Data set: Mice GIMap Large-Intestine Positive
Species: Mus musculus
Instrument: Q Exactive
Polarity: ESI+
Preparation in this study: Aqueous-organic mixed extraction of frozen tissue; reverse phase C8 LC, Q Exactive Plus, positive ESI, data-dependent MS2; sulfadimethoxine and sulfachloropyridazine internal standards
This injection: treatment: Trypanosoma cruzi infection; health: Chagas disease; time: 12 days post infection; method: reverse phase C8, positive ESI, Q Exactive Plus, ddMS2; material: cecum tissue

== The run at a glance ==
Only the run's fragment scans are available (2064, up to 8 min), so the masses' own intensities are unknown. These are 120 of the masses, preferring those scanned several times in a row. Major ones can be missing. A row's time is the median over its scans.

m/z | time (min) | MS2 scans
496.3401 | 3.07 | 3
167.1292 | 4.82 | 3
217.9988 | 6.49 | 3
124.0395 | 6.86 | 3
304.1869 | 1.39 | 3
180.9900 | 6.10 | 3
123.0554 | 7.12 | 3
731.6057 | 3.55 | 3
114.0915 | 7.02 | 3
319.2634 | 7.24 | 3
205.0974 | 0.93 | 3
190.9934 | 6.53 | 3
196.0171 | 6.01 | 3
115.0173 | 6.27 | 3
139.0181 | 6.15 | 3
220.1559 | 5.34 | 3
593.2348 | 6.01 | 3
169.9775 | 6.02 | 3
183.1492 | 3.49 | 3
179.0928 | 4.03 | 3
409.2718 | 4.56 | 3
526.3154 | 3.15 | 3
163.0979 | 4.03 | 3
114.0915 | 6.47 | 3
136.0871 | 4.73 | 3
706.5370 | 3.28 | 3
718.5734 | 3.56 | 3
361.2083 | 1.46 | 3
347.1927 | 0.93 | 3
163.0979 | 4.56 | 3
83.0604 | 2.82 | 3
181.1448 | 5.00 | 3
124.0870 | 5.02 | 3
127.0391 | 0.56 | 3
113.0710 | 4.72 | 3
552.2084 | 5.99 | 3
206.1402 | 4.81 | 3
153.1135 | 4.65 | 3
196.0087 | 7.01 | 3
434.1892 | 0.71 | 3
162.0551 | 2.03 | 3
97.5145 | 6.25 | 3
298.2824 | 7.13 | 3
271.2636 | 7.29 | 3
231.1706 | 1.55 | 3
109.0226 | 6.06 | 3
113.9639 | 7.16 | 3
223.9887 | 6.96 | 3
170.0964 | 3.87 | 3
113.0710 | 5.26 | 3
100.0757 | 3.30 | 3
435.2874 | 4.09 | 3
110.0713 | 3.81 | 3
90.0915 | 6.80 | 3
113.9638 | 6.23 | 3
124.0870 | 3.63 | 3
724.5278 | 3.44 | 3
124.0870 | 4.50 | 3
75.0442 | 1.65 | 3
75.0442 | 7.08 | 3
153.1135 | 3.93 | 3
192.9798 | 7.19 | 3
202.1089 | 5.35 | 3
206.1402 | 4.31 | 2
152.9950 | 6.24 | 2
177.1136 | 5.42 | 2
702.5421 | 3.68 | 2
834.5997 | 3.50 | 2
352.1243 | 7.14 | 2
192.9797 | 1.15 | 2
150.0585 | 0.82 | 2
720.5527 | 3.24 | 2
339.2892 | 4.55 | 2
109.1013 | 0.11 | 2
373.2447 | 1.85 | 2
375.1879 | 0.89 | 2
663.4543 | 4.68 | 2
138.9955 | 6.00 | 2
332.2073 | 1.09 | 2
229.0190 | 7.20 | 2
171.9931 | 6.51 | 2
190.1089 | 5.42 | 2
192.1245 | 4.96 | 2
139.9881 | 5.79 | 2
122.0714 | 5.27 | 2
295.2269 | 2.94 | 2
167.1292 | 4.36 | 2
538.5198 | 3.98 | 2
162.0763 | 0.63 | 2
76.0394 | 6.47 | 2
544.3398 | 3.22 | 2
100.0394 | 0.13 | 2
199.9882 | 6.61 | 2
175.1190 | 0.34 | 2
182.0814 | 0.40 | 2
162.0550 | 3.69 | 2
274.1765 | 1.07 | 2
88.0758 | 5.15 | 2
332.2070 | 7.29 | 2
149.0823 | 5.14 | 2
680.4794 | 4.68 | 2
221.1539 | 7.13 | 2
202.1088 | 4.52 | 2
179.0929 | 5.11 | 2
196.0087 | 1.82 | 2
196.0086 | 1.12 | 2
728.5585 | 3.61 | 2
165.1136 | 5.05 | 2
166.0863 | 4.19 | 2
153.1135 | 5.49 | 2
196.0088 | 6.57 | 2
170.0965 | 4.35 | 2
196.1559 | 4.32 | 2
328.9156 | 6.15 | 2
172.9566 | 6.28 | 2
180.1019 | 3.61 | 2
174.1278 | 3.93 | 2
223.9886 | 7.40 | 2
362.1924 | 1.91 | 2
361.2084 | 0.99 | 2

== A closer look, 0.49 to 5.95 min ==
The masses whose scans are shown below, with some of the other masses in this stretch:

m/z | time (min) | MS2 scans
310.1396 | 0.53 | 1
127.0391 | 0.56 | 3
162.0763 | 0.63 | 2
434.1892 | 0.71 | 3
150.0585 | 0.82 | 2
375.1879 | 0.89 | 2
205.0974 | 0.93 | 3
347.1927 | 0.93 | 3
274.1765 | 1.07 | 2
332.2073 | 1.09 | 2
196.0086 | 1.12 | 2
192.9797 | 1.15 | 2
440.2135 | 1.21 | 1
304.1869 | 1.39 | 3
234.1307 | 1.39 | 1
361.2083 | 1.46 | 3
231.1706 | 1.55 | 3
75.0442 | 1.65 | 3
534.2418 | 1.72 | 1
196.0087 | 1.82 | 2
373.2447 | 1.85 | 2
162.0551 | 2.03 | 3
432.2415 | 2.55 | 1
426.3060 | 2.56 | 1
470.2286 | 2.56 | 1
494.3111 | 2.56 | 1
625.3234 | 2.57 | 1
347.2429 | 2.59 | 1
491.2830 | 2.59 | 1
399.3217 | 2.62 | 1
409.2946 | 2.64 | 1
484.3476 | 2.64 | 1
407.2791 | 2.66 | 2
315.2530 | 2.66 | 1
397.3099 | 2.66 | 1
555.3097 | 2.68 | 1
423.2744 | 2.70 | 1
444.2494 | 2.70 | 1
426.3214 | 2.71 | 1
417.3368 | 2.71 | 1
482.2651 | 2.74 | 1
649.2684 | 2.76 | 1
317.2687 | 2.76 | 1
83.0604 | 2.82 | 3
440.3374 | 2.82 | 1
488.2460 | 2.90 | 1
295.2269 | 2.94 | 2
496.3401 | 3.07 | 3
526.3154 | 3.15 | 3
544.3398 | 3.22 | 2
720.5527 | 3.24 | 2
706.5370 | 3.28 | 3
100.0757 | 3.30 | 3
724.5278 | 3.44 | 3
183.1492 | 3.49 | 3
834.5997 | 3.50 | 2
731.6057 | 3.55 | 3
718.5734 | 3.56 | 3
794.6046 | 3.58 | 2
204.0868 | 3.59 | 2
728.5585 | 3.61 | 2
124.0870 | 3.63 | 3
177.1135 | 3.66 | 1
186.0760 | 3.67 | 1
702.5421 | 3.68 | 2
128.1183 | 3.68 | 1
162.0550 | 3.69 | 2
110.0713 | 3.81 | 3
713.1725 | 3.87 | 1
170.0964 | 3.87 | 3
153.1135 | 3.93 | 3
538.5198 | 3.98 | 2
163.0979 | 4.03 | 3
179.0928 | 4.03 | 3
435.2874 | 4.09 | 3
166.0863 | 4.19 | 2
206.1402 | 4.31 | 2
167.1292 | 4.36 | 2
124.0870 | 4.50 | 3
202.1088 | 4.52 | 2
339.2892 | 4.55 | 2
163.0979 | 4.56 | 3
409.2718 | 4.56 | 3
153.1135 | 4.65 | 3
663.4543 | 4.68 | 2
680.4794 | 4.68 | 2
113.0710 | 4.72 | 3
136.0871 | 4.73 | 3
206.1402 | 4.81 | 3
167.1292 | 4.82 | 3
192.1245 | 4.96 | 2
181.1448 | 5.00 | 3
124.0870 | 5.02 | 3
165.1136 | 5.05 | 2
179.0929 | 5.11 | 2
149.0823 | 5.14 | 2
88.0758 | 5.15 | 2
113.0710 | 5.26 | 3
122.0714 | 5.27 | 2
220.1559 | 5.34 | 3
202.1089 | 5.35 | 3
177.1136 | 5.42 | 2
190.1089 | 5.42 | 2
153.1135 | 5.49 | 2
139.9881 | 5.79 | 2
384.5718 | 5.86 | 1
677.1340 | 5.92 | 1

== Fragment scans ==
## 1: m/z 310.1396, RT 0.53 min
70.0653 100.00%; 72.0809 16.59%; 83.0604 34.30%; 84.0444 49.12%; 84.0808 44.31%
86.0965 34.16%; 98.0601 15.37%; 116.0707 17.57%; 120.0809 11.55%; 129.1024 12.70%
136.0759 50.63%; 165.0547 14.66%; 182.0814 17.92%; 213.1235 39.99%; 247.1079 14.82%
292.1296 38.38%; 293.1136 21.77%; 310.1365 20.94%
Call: [M+H]+ of C14H19N3O5; a weak lead is Gln-Tyr, NC(=O)CCC(N)C(=O)NC(Cc1ccc(O)cc1)C(=O)O or something close to it. (p = 0.68). Class: Carboxylic acids and derivatives.
Annotated peaks:
  70.0653: C4H8N+
  72.0809: C4H10N+
  83.0604: C4H7N2+
  84.0444: C4H6NO+
  84.0808: C5H10N+
  86.0965: C5H12N+
  98.0601: C5H8NO+
  116.0707: C5H10NO2+
  120.0809: C8H10N+
  129.1024: C6H13N2O+
  136.0759: C8H10NO+
  165.0547: C9H9O3+
  182.0814: C9H12NO3+
  213.1235: C10H17N2O3+
  247.1079: C13H15N2O3+
  292.1296: C14H18N3O4+
  293.1136: C14H17N2O5+
  310.1365: C14H20N3O5+ precursor

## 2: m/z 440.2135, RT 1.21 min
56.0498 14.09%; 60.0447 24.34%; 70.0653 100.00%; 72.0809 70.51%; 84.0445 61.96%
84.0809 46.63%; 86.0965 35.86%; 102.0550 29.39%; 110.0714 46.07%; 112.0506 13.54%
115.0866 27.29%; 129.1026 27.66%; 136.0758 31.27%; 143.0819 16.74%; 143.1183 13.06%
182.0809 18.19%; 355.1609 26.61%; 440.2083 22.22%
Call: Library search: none. Tentative formulas, best first: C19H30N5O7+, score 0.09. Low-mass fragments fit 143.1183 C7H15N2O+, 143.0819 C6H11N2O2+, 136.0758 C8H10NO+, 129.1026 C6H13N2O+, 115.0866 C5H11N2O+, 112.0506 C4H6N3O+, 110.0714 C5H8N3+, 102.0550 C4H8NO2+, 86.0965 C5H12N+, 84.0809 C5H10N+, 84.0445 C4H6NO+, 72.0809 C4H10N+, 70.0653 C4H8N+, 60.0447 C2H6NO+, 56.0498 C3H6N+.

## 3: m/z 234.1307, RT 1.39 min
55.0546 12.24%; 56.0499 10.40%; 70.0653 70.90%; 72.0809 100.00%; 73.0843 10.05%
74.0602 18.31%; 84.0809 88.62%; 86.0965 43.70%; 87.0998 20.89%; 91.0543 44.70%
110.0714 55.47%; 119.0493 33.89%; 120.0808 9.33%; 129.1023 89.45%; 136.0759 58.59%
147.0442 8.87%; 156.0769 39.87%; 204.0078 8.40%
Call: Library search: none. No confident formula. Low-mass fragments fit 129.1023 C6H13N2O+, 120.0808 C8H10N+, 110.0714 C5H8N3+, 91.0543 C7H7+, 84.0809 C5H10N+, 72.0809 C4H10N+, 70.0653 C4H8N+, 56.0499 C3H6N+, 55.0546 C4H7+.

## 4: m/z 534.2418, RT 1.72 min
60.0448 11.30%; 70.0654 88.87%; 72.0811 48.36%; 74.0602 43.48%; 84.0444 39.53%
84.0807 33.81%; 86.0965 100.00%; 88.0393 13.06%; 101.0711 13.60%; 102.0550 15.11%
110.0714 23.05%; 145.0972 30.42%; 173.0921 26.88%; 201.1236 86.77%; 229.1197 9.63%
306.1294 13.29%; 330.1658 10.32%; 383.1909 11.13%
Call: Best ion formula, uncertain: C21H36N5O11+. (p = 0.65).
Annotated peaks:
  60.0448: C2H6NO+
  70.0654: C4H8N+
  72.0811: C4H10N+
  74.0602: C3H8NO+
  84.0444: C4H6NO+
  84.0807: C5H10N+
  86.0965: C5H12N+
  88.0393: C3H6NO2+
  101.0711: C4H9N2O+
  102.0550: C4H8NO2+
  110.0714: C5H8N3+
  145.0972: C6H13N2O2+
  173.0921: C7H13N2O3+
  201.1236: C9H17N2O3+
  306.1294: C11H20N3O7+
  330.1658: C14H24N3O6+
  383.1909: C16H31O10+

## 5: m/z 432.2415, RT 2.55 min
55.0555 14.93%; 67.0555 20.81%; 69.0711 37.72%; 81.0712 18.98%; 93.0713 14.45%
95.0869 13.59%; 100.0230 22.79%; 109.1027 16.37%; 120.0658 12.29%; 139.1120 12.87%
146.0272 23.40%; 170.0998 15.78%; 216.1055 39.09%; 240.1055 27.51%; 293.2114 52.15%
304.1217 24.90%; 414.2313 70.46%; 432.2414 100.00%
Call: Best ion formula, uncertain: C21H38NO6S+. This scan alone may not settle the call. (p = 0.76).
Annotated peaks:
  120.0658: C4H10NO3+
  139.1120: C9H15O+
  146.0272: C5H8NO2S+
  170.0998: C9H16NS+
  216.1055: C10H18NO2S+
  240.1055: C12H18NO2S+
  293.2114: C18H29O3+
  304.1217: C13H22NO5S+
  414.2313: C21H36NO5S+
  432.2414: C21H38NO6S+ precursor

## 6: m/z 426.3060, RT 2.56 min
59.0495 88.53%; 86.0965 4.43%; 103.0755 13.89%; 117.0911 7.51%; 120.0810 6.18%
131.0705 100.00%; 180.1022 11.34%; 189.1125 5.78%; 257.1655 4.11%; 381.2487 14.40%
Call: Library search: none. Tentative formulas, best first: C20H44NO8+, score 0.58. Under C20H44NO8+: peaks explained: 381.2487 C18H37O8+, 189.1125 C9H17O4+, 180.1022 C10H14NO2+, 131.0705 C6H11O3+, 117.0911 C6H13O2+, 103.0755 C5H11O2+, 59.0495 C3H7O+. Mass differences fit C2H7N to 381.2487.

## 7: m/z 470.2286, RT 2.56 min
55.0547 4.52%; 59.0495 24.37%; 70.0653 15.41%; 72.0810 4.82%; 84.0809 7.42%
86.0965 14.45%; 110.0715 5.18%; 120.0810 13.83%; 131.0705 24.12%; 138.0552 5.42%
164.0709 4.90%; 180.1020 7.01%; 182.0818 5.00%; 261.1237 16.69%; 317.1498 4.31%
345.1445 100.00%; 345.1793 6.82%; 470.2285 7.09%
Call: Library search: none. Tentative formulas, best first: C25H32N3O6+, score 0.55. If right, neutral C25H31N3O6, [M+H]+. Under C25H32N3O6+: assigned product ions: 345.1445 C18H21N2O5+, 317.1498 C17H21N2O4+, 261.1237 C14H17N2O3+, 182.0818 C9H12NO3+, 180.1020 C10H14NO2+, 164.0709 C9H10NO2+, 138.0552 C7H8NO2+, 131.0705 C6H11O3+, 120.0810 C8H10N+, 110.0715 C5H8N3+, 86.0965 C5H12N+, 84.0809 C5H10N+, 72.0810 C4H10N+, 70.0653 C4H8N+, 59.0495 C3H7O+, 55.0547 C4H7+.

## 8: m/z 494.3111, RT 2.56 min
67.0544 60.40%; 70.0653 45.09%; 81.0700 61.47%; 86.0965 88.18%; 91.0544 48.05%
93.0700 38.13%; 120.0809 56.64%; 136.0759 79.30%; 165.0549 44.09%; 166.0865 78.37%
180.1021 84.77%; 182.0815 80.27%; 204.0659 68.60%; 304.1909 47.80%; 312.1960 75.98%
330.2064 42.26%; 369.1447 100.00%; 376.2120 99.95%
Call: Likely formula C27H43NO7 ([M+H]+, ion C27H44NO7+). (p = 0.91). Class: Carboxylic acids and derivatives.
Annotated peaks:
  67.0544: C5H7+
  70.0653: C4H8N+
  81.0700: C6H9+
  86.0965: C5H12N+
  91.0544: C7H7+
  93.0700: C7H9+
  120.0809: C8H10N+
  136.0759: C8H10NO+
  165.0549: C9H9O3+
  166.0865: C9H12NO2+
  180.1021: C10H14NO2+
  182.0815: C9H12NO3+
  204.0659: C11H10NO3+
  304.1909: C18H26NO3+
  330.2064: C20H28NO3+
  376.2120: C21H30NO5+

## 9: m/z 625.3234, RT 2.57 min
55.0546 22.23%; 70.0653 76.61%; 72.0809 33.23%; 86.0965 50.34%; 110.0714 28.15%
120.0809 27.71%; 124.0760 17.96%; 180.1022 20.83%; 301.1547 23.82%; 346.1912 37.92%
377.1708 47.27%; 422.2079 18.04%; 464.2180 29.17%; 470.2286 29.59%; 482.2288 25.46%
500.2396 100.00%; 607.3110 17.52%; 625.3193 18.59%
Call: Likely formula C33H44N4O8 ([M+H]+, ion C33H45N4O8+). (p = 0.78). Class: Tetrapyrroles and derivatives.
Annotated peaks:
  55.0546: C4H7+
  70.0653: C4H8N+
  72.0809: C4H10N+
  86.0965: C5H12N+
  110.0714: C5H8N3+
  120.0809: C8H10N+
  124.0760: C7H10NO+
  180.1022: C10H14NO2+
  301.1547: C17H21N2O3+
  346.1912: C22H24N3O+
  377.1708: C19H25N2O6+
  422.2079: C24H28N3O4+
  464.2180: C26H30N3O5+
  470.2286: C25H32N3O6+
  482.2288: C26H32N3O6+
  500.2396: C26H34N3O7+
  607.3110: C33H43N4O7+
  625.3193: C33H45N4O8+ precursor

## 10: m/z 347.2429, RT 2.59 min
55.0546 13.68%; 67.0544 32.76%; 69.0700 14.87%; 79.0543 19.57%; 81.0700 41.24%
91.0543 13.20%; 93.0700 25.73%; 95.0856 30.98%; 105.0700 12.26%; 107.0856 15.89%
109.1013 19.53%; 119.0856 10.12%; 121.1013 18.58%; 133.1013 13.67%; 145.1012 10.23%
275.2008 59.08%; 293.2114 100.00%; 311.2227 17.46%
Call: Likely formula C18H34O6 ([M+H]+, ion C18H35O6+). (p = 0.98). Class: Fatty Acyls.
Annotated peaks:
  55.0546: C4H7+
  67.0544: C5H7+
  69.0700: C5H9+
  79.0543: C6H7+
  81.0700: C6H9+
  91.0543: C7H7+
  93.0700: C7H9+
  95.0856: C7H11+
  105.0700: C8H9+
  107.0856: C8H11+
  109.1013: C8H13+
  119.0856: C9H11+
  121.1013: C9H13+
  133.1013: C10H13+
  145.1012: C11H13+
  275.2008: C18H27O2+
  293.2114: C18H29O3+
  311.2227: C18H31O4+

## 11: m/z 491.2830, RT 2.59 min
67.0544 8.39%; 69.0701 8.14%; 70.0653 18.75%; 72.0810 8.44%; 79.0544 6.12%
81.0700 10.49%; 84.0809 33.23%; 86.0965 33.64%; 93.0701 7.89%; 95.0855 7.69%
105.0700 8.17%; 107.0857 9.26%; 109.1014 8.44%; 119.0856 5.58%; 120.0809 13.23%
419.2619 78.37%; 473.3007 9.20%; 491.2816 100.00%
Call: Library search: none. No confident formula. Low-mass fragments fit 120.0809 C8H10N+, 119.0856 C9H11+, 109.1014 C8H13+, 107.0857 C8H11+, 105.0700 C8H9+, 95.0855 C7H11+, 93.0701 C7H9+, 86.0965 C5H12N+, 84.0809 C5H10N+, 81.0700 C6H9+, 79.0544 C6H7+, 72.0810 C4H10N+, 70.0653 C4H8N+, 69.0701 C5H9+, 67.0544 C5H7+.

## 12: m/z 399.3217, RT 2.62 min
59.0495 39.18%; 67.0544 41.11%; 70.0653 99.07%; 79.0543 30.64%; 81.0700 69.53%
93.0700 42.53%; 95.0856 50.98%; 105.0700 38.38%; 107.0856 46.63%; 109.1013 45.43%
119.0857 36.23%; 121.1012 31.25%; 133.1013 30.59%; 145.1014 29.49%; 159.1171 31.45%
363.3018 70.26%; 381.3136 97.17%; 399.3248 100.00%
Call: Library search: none. No confident formula. Mass differences fit 2 H2O to 363.3018. Low-mass fragments fit 159.1171 C12H15+, 145.1014 C11H13+, 133.1013 C10H13+, 121.1012 C9H13+, 119.0857 C9H11+, 109.1013 C8H13+, 107.0856 C8H11+, 105.0700 C8H9+, 95.0856 C7H11+, 93.0700 C7H9+, 81.0700 C6H9+, 79.0543 C6H7+, 70.0653 C4H8N+, 67.0544 C5H7+, 59.0495 C3H7O+.

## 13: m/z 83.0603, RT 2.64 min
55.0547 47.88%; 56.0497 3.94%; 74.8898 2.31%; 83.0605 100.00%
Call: Likely formula C4H6N2 ([M+H]+, ion C4H7N2+).

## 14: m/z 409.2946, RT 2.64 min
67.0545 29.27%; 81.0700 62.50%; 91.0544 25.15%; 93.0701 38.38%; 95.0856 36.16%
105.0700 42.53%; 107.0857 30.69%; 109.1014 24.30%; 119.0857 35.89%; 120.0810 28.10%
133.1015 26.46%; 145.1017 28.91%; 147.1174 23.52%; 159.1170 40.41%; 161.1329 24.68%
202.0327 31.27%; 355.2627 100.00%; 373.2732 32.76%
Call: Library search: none. No confident formula. Mass differences fit 2 H2O to 373.2732, 3 H2O to 355.2627. Low-mass fragments fit 161.1329 C12H17+, 159.1170 C12H15+, 147.1174 C11H15+, 145.1017 C11H13+, 133.1015 C10H13+, 120.0810 C8H10N+, 119.0857 C9H11+, 109.1014 C8H13+, 107.0857 C8H11+, 105.0700 C8H9+, 95.0856 C7H11+, 93.0701 C7H9+, 91.0544 C7H7+, 81.0700 C6H9+, 67.0545 C5H7+.

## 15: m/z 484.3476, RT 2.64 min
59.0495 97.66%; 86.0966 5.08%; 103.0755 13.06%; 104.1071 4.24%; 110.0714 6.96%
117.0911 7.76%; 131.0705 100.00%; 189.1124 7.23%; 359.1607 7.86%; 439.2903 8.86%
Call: Best ion formula, uncertain: C23H50NO9+. (p = 0.69).
Annotated peaks:
  59.0495: C3H7O+
  103.0755: C5H11O2+
  117.0911: C6H13O2+
  131.0705: C6H11O3+
  189.1124: C9H17O4+
  439.2903: C21H43O9+

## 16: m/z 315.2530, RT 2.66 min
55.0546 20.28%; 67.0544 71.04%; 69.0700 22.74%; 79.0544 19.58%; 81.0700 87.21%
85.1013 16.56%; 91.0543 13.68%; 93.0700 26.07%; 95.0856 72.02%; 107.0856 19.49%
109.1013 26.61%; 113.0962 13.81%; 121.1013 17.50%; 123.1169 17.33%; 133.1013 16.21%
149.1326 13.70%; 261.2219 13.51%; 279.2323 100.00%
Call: Likely formula C18H34O4 ([M+H]+, ion C18H35O4+). (p = 0.92). Class: Fatty Acyls.
Annotated peaks:
  55.0546: C4H7+
  67.0544: C5H7+
  69.0700: C5H9+
  79.0544: C6H7+
  81.0700: C6H9+
  85.1013: C6H13+
  91.0543: C7H7+
  93.0700: C7H9+
  95.0856: C7H11+
  107.0856: C8H11+
  109.1013: C8H13+
  113.0962: C7H13O+
  121.1013: C9H13+
  123.1169: C9H15+
  133.1013: C10H13+
  149.1326: C11H17+
  261.2219: C18H29O+
  279.2323: C18H31O2+

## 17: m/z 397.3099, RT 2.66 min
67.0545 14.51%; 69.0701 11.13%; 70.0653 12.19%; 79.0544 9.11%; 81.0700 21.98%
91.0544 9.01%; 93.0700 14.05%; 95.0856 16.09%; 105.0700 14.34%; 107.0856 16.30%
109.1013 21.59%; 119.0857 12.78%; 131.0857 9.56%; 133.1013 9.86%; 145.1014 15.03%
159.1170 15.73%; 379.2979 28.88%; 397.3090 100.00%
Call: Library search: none. No confident formula. Low-mass fragments fit 159.1170 C12H15+, 145.1014 C11H13+, 133.1013 C10H13+, 131.0857 C10H11+, 119.0857 C9H11+, 109.1013 C8H13+, 107.0856 C8H11+, 105.0700 C8H9+, 95.0856 C7H11+, 93.0700 C7H9+, 91.0544 C7H7+, 81.0700 C6H9+, 79.0544 C6H7+, 70.0653 C4H8N+, 69.0701 C5H9+, 67.0545 C5H7+.

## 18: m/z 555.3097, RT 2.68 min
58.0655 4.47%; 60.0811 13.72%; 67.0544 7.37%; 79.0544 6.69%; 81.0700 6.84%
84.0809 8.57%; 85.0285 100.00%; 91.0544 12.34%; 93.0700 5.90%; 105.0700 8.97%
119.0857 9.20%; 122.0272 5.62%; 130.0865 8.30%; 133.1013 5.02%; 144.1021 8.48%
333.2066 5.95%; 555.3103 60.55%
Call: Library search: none. Tentative formulas, best first: C28H47N2O7S+, score 0.58. Under C28H47N2O7S+: fragments: 333.2066 C20H29O4+, 144.1021 C7H14NO2+, 133.1013 C10H13+, 130.0865 C6H12NO2+, 122.0272 C3H8NO2S+, 119.0857 C9H11+, 105.0700 C8H9+, 93.0700 C7H9+, 91.0544 C7H7+, 85.0285 C4H5O2+, 84.0809 C5H10N+, 81.0700 C6H9+, 79.0544 C6H7+, 67.0544 C5H7+, 60.0811 C3H10N+, 58.0655 C3H8N+.

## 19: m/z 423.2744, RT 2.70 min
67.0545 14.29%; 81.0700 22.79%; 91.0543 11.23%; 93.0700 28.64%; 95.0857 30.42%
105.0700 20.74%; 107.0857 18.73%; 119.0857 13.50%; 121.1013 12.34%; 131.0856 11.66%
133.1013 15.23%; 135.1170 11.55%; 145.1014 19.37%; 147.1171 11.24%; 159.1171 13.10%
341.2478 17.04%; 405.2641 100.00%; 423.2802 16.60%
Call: Likely formula C24H38O6 ([M+H]+, ion C24H39O6+). (p = 0.79).
Annotated peaks:
  67.0545: C5H7+
  81.0700: C6H9+
  91.0543: C7H7+
  93.0700: C7H9+
  95.0857: C7H11+
  105.0700: C8H9+
  107.0857: C8H11+
  119.0857: C9H11+
  121.1013: C9H13+
  131.0856: C10H11+
  133.1013: C10H13+
  135.1170: C10H15+
  145.1014: C11H13+
  147.1171: C11H15+
  159.1171: C12H15+
  341.2478: C23H33O2+
  405.2641: C24H37O5+

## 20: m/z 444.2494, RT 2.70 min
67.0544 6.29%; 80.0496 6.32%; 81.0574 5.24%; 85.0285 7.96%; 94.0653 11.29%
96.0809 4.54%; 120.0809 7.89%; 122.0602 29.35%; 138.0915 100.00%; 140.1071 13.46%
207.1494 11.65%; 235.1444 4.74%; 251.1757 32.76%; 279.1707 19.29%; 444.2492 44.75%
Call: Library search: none. Tentative formulas, best first: C24H34N3O5+, score 0.69. If right, neutral C24H33N3O5, [M+H]+. Under C24H34N3O5+: fragments: 279.1707 C15H23N2O3+, 251.1757 C14H23N2O2+, 235.1444 C13H19N2O2+, 207.1494 C12H19N2O+, 140.1071 C8H14NO+, 138.0915 C8H12NO+, 122.0602 C7H8NO+, 120.0809 C8H10N+, 96.0809 C6H10N+, 94.0653 C6H8N+, 85.0285 C4H5O2+, 80.0496 C5H6N+, 67.0544 C5H7+.

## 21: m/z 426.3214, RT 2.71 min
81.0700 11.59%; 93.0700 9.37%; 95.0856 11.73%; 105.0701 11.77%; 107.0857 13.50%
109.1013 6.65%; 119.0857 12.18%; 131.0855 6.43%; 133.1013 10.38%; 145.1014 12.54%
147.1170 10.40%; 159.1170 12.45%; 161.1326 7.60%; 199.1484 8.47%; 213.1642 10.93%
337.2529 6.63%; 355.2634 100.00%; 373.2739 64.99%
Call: Putatively cholic acid (C24H40O5, [M+NH4]+): CC(CCC(=O)O)C1CCC2C3C(O)CC4CC(O)CCC4(C)C3CC(O)C12C. Class: Lipids and lipid-like molecules / Steroids and steroid derivatives.
Annotated peaks:
  81.0700: C6H9+
  93.0700: C7H9+
  95.0856: C7H11+
  105.0701: C8H9+
  107.0857: C8H11+
  109.1013: C8H13+
  119.0857: C9H11+
  131.0855: C10H11+
  133.1013: C10H13+
  145.1014: C11H13+
  147.1170: C11H15+
  159.1170: C12H15+
  161.1326: C12H17+
  199.1484: C15H19+
  213.1642: C16H21+
  337.2529: C24H33O+
  355.2634: C24H35O2+
  373.2739: C24H37O3+

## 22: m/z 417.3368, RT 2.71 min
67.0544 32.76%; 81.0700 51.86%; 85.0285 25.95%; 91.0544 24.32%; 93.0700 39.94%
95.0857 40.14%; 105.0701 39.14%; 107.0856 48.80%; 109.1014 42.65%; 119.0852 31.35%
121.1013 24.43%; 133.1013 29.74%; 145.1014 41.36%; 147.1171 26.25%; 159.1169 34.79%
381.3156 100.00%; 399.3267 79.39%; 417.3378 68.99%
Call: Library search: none. No confident formula. Mass differences fit H2O to 399.3267, 2 H2O to 381.3156. Low-mass fragments fit 159.1169 C12H15+, 147.1171 C11H15+, 145.1014 C11H13+, 133.1013 C10H13+, 121.1013 C9H13+, 119.0852 C9H11+, 109.1014 C8H13+, 107.0856 C8H11+, 105.0701 C8H9+, 95.0857 C7H11+, 93.0700 C7H9+, 91.0544 C7H7+, 85.0285 C4H5O2+, 81.0700 C6H9+, 67.0544 C5H7+.

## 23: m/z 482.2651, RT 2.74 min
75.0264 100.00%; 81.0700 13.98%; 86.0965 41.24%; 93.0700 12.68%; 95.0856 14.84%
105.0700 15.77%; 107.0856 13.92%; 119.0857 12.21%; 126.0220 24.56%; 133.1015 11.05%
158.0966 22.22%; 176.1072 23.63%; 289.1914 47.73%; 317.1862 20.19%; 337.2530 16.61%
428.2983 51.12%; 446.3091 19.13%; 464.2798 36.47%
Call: Best ion formula, uncertain: C23H42NNaO6P+. Another ion of the same compound would help confirm this. (p = 0.83).
Annotated peaks:
  81.0700: C6H9+
  86.0965: C5H12N+
  93.0700: C7H9+
  95.0856: C7H11+
  105.0700: C8H9+
  107.0856: C8H11+
  119.0857: C9H11+
  133.1015: C10H13+
  158.0966: C11H12N+
  176.1072: C11H14NO+
  289.1914: C13H31NaO3P+
  317.1862: C14H31NaO4P+

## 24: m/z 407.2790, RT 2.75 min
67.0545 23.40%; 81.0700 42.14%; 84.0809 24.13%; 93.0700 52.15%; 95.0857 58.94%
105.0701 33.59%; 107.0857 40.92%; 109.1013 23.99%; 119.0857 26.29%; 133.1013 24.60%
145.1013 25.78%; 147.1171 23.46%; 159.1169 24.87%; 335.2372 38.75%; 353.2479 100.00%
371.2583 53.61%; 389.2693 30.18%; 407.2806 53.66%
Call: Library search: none. No confident formula. Mass differences fit H2O to 389.2693, 2 H2O to 371.2583, 3 H2O to 353.2479. Low-mass fragments fit 159.1169 C12H15+, 147.1171 C11H15+, 145.1013 C11H13+, 133.1013 C10H13+, 119.0857 C9H11+, 109.1013 C8H13+, 107.0857 C8H11+, 105.0701 C8H9+, 95.0857 C7H11+, 93.0700 C7H9+, 84.0809 C5H10N+, 81.0700 C6H9+, 67.0545 C5H7+.

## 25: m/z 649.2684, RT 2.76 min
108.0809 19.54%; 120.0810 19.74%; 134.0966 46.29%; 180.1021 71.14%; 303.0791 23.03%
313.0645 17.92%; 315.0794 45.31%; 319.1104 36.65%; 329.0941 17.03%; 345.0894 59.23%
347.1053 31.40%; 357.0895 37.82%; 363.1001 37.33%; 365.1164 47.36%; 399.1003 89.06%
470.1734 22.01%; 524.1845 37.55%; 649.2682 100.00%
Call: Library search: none. No confident formula. Low-mass fragments fit 134.0966 C9H12N+, 120.0810 C8H10N+, 108.0809 C7H10N+.

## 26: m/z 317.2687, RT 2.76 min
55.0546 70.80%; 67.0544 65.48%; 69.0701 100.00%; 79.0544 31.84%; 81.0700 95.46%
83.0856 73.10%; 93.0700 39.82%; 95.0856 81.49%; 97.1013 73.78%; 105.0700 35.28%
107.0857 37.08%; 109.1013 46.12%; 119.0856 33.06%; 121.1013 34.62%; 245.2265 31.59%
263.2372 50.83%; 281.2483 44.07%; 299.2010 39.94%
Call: [M+H]+ of C18H36O4; probably 9,10-Dihydroxystearic acid, CCCCCCCCC(O)C(O)CCCCCCCC(=O)O or a near isomer. (p = 0.82). Class: Fatty Acyls.
Annotated peaks:
  55.0546: C4H7+
  67.0544: C5H7+
  69.0701: C5H9+
  79.0544: C6H7+
  81.0700: C6H9+
  83.0856: C6H11+
  93.0700: C7H9+
  95.0856: C7H11+
  97.1013: C7H13+
  105.0700: C8H9+
  107.0857: C8H11+
  109.1013: C8H13+
  119.0856: C9H11+
  121.1013: C9H13+
  245.2265: C18H29+
  263.2372: C18H31O+
  281.2483: C18H33O2+

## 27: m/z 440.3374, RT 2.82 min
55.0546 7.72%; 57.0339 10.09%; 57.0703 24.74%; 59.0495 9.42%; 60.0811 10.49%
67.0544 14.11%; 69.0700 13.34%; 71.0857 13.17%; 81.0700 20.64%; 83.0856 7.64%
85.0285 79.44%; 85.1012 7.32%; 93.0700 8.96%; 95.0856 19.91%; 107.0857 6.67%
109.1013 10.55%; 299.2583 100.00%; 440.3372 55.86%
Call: CAR 18:2;O, C25H45NO5, [M+H]+; acylcarnitine by its class-specific fragments.
Annotated peaks:
  55.0546: C4H7+
  57.0339: C3H5O+
  57.0703: C4H9+
  59.0495: C3H7O+
  60.0811: C3H10N+
  67.0544: C5H7+
  69.0700: C5H9+
  71.0857: C5H11+
  81.0700: C6H9+
  83.0856: C6H11+
  85.0285: C4H5O2+
  85.1012: C6H13+
  93.0700: C7H9+
  95.0856: C7H11+
  107.0857: C8H11+
  109.1013: C8H13+
  299.2583: C18H35O3+
  440.3372: C25H46NO5+ precursor

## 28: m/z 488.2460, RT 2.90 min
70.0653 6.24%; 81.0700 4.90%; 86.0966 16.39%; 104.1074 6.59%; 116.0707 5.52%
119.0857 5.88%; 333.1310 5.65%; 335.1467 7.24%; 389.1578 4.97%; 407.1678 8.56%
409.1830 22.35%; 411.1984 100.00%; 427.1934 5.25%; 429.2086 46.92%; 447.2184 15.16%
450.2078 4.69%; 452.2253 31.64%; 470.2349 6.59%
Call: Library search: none. No confident formula. Mass differences fit 2 H2O to 452.2253. Low-mass fragments fit 119.0857 C9H11+, 116.0707 C5H10NO2+, 104.1074 C5H14NO+, 86.0966 C5H12N+, 70.0653 C4H8N+.

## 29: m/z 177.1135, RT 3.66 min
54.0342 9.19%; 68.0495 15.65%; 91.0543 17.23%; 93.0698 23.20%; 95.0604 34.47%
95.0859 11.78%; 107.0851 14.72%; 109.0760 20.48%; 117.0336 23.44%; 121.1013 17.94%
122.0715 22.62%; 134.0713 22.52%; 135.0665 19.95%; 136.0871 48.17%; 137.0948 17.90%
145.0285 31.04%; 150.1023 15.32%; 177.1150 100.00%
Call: Ion formula C9H13N4+; adduct and structure open. (p = 0.98).
Annotated peaks:
  54.0342: C3H4N+
  68.0495: C4H6N+
  91.0543: C7H7+
  93.0698: C7H9+
  95.0604: C5H7N2+
  95.0859: C7H11+
  109.0760: C6H9N2+
  122.0715: C6H8N3+
  134.0713: C7H8N3+
  135.0665: C6H7N4+
  136.0871: C7H10N3+
  137.0948: C7H11N3+•
  150.1023: C8H12N3+
  177.1150: C9H13N4+ precursor

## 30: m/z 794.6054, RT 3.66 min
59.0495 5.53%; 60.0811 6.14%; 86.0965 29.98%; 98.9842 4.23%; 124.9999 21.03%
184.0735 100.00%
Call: ether phosphatidylcholine; PC O-38:5; C46H84NO7P; [M+H]+.
Annotated peaks:
  59.0495: C3H7O+
  60.0811: C3H10N+
  86.0965: C5H12N+
  98.9842: H4O4P+
  124.9999: C2H6O4P+
  184.0735: C5H15NO4P+

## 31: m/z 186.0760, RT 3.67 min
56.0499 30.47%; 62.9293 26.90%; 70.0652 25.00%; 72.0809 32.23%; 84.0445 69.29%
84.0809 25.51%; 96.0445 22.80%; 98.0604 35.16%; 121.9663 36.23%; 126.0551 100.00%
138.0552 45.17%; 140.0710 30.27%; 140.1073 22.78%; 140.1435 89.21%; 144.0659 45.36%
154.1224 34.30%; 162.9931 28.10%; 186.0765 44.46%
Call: Ion formula C8H12NO4+; adduct and structure open. (p = 1.00).
Possible structures (probability):
  8% CC(=O)NC1C2OCC(O2)C(O)C1O as [M+H-H2O]+
  3% N-Acetyl-D-Mannosamine, CC(=O)NC(C=O)C(O)C(O)C(O)CO as [M+H-2H2O]+
  89% other
Annotated peaks:
  56.0499: C3H6N+
  70.0652: C4H8N+
  72.0809: C4H10N+
  84.0445: C4H6NO+
  84.0809: C5H10N+
  96.0445: C5H6NO+
  98.0604: C5H8NO+
  126.0551: C6H8NO2+
  138.0552: C7H8NO2+
  140.0710: C7H10NO2+
  144.0659: C6H10NO3+
  186.0765: C8H12NO4+ precursor

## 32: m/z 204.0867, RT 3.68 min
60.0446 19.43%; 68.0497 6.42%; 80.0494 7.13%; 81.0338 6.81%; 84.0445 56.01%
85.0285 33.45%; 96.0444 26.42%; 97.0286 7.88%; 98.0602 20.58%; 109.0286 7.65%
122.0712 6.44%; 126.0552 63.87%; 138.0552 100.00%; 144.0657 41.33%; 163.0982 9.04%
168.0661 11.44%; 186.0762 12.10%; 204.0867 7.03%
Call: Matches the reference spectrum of N-acetylglucosamine. Formula C8H15NO6, ion [M+H-H2O]+, structure C1(NC(C)=O)C(O)OC(CO)C(O)C1O. Could also be N-Acetyl-D-Mannosamine (CC(=O)NC(C=O)C(O)C(O)C(O)CO). Belongs to Organooxygen compounds.
Annotated peaks:
  60.0446: C2H6NO+
  68.0497: C4H6N+
  80.0494: C5H6N+
  81.0338: C5H5O+
  84.0445: C4H6NO+
  85.0285: C4H5O2+
  96.0444: C5H6NO+
  97.0286: C5H5O2+
  98.0602: C5H8NO+
  109.0286: C6H5O2+
  126.0552: C6H8NO2+
  138.0552: C7H8NO2+
  144.0657: C6H10NO3+
  168.0661: C8H10NO3+
  186.0762: C8H12NO4+
  204.0867: C8H14NO5+ precursor

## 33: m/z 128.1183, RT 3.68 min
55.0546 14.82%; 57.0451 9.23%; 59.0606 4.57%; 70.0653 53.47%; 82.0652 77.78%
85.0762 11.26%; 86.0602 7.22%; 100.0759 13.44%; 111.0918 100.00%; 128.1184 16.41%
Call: Ion formula C6H14N3+; adduct and structure open. (p = 1.00).
Annotated peaks:
  55.0546: C4H7+
  57.0451: C2H5N2+
  59.0606: C2H7N2+
  70.0653: C4H8N+
  82.0652: C5H8N+
  85.0762: C4H9N2+
  111.0918: C6H11N2+
  128.1184: C6H14N3+ precursor

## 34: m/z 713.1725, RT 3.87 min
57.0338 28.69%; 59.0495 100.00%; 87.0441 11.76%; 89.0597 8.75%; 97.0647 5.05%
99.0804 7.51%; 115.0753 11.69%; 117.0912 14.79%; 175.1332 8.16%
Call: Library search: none. Tentative formulas, best first: C34H33O17+, score 0.85. If right, neutral C34H32O17, [M+H]+. Under C34H33O17+: fragments: 175.1332 C9H19O3+, 117.0912 C6H13O2+, 115.0753 C6H11O2+, 99.0804 C6H11O+, 97.0647 C6H9O+, 89.0597 C4H9O2+, 87.0441 C4H7O2+, 59.0495 C3H7O+, 57.0338 C3H5O+.

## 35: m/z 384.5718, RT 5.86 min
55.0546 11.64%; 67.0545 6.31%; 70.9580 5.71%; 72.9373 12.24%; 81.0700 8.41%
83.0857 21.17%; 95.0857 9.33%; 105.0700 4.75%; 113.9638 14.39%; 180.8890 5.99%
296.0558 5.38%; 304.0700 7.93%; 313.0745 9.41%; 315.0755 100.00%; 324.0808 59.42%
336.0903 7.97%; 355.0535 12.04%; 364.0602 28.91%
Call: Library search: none. No confident formula. Low-mass fragments fit 95.0857 C7H11+, 83.0857 C6H11+, 81.0700 C6H9+, 67.0545 C5H7+, 55.0546 C4H7+.

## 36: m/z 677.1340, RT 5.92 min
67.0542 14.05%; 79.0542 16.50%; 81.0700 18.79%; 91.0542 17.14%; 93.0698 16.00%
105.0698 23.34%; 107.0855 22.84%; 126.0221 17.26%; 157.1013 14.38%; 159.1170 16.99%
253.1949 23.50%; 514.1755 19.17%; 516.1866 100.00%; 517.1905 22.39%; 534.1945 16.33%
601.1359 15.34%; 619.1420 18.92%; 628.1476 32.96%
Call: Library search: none. No confident formula. Low-mass fragments fit 159.1170 C12H15+, 157.1013 C12H13+, 107.0855 C8H11+, 105.0698 C8H9+, 93.0698 C7H9+, 91.0542 C7H7+, 81.0700 C6H9+, 79.0542 C6H7+, 67.0542 C5H7+.

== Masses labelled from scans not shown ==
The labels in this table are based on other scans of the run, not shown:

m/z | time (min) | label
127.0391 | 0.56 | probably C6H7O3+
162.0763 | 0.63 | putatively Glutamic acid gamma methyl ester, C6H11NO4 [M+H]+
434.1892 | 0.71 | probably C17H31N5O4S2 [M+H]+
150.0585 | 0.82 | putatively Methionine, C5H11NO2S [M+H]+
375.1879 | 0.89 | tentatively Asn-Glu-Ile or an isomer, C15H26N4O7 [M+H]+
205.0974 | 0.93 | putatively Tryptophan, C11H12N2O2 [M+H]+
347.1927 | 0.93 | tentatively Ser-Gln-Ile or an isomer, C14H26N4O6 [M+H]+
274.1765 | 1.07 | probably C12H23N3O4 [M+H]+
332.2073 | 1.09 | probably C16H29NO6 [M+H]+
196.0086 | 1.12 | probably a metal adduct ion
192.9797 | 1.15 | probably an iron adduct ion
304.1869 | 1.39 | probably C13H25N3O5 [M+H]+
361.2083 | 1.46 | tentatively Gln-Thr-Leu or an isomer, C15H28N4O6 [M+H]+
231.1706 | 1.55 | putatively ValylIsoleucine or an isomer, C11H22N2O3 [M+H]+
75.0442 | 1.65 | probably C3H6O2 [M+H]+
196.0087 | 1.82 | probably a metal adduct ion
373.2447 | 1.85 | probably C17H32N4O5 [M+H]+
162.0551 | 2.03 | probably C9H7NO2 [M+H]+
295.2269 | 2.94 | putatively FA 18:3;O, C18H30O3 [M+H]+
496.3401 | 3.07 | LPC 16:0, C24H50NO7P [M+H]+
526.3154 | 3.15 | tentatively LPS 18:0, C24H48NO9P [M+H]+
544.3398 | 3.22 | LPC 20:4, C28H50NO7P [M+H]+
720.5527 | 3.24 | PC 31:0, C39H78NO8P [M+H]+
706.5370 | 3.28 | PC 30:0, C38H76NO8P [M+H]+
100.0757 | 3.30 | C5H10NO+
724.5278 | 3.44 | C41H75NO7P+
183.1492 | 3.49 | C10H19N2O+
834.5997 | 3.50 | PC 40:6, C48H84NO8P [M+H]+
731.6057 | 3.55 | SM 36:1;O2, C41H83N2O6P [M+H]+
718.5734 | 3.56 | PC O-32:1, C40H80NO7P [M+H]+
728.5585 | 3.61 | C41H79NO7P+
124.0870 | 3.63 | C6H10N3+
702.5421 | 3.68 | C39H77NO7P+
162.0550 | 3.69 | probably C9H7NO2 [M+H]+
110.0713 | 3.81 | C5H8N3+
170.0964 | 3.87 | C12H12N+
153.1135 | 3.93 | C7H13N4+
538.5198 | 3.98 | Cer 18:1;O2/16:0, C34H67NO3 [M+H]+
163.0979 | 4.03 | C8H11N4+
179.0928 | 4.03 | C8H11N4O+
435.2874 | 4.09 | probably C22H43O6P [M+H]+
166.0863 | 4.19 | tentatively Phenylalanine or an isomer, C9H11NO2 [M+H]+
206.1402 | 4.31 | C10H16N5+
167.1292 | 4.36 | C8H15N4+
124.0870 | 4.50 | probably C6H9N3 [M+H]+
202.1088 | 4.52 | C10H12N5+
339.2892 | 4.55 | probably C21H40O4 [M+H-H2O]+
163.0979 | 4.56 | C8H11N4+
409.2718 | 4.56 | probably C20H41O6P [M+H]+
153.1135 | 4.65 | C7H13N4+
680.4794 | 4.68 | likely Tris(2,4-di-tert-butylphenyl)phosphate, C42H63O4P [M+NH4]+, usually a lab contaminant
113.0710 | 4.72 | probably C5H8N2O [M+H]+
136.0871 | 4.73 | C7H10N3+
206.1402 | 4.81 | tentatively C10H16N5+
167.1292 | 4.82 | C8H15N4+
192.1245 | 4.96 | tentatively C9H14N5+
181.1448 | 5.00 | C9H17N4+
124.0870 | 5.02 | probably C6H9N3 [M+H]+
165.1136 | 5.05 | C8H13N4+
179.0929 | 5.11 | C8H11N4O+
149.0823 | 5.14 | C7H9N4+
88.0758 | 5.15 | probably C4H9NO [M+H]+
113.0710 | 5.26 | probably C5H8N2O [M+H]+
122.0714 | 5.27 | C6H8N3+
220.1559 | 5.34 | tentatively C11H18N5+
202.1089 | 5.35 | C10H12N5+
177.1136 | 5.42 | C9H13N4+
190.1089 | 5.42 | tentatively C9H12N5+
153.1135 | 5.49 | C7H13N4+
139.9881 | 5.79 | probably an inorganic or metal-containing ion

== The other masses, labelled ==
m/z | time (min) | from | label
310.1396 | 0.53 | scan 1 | tentatively Gln-Tyr or an isomer, C14H19N3O5 [M+H]+
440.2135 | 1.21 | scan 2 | unlabelled
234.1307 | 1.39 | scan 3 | unlabelled
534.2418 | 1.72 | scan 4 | tentatively C21H36N5O11+
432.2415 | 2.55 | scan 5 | tentatively C21H38NO6S+
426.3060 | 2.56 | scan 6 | unlabelled
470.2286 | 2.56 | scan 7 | unlabelled
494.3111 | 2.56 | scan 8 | probably C27H43NO7 [M+H]+
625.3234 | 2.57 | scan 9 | probably C33H44N4O8 [M+H]+
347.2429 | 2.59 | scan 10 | probably C18H34O6 [M+H]+
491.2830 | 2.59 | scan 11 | unlabelled
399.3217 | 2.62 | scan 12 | unlabelled
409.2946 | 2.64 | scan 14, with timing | probably [M+H]+ of the molecule that gives 426.3214 (putatively cholic acid)
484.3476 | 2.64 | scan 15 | tentatively C23H50NO9+
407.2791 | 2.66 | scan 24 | unlabelled
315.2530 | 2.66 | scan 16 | probably C18H34O4 [M+H]+
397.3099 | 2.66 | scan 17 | unlabelled
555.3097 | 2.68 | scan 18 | unlabelled
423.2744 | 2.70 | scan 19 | probably C24H38O6 [M+H]+
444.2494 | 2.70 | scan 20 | unlabelled
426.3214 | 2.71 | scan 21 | putatively cholic acid, C24H40O5 [M+NH4]+
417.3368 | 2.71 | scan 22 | unlabelled
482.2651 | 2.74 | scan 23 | tentatively C23H42NNaO6P+
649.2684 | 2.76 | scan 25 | unlabelled
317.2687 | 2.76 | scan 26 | likely 9,10-Dihydroxystearic acid or an isomer, C18H36O4 [M+H]+
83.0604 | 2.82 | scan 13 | probably C4H6N2 [M+H]+
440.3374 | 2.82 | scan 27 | CAR 18:2;O, C25H45NO5 [M+H]+
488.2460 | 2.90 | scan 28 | unlabelled
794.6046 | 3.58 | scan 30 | PC O-38:5, C46H84NO7P [M+H]+
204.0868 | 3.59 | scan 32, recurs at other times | putatively N-acetylglucosamine or an isomer, C8H15NO6 [M+H-H2O]+ (perhaps background, or a peak's tail)
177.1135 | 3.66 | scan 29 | C9H13N4+
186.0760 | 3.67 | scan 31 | C8H12NO4+
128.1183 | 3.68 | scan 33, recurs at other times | C6H14N3+ (perhaps background, or a peak's tail)
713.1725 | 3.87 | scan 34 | unlabelled
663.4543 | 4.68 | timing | probably [M+H]+ of the molecule that gives 680.4794 (likely Tris(2,4-di-tert-butylphenyl)phosphate), usually a lab contaminant
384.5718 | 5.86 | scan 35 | unlabelled
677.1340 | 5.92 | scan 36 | unlabelled

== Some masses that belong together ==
- At 2.71 min, 2 masses probably come from one molecule, putatively cholic acid (C24H40O5): 426.3214 [M+NH4]+ and 409.2946 [M+H]+.
- At 4.68 min, 2 masses probably come from one molecule, likely Tris(2,4-di-tert-butylphenyl)phosphate (C42H63O4P), usually a lab contaminant: 680.4794 [M+NH4]+ and 663.4543 [M+H]+.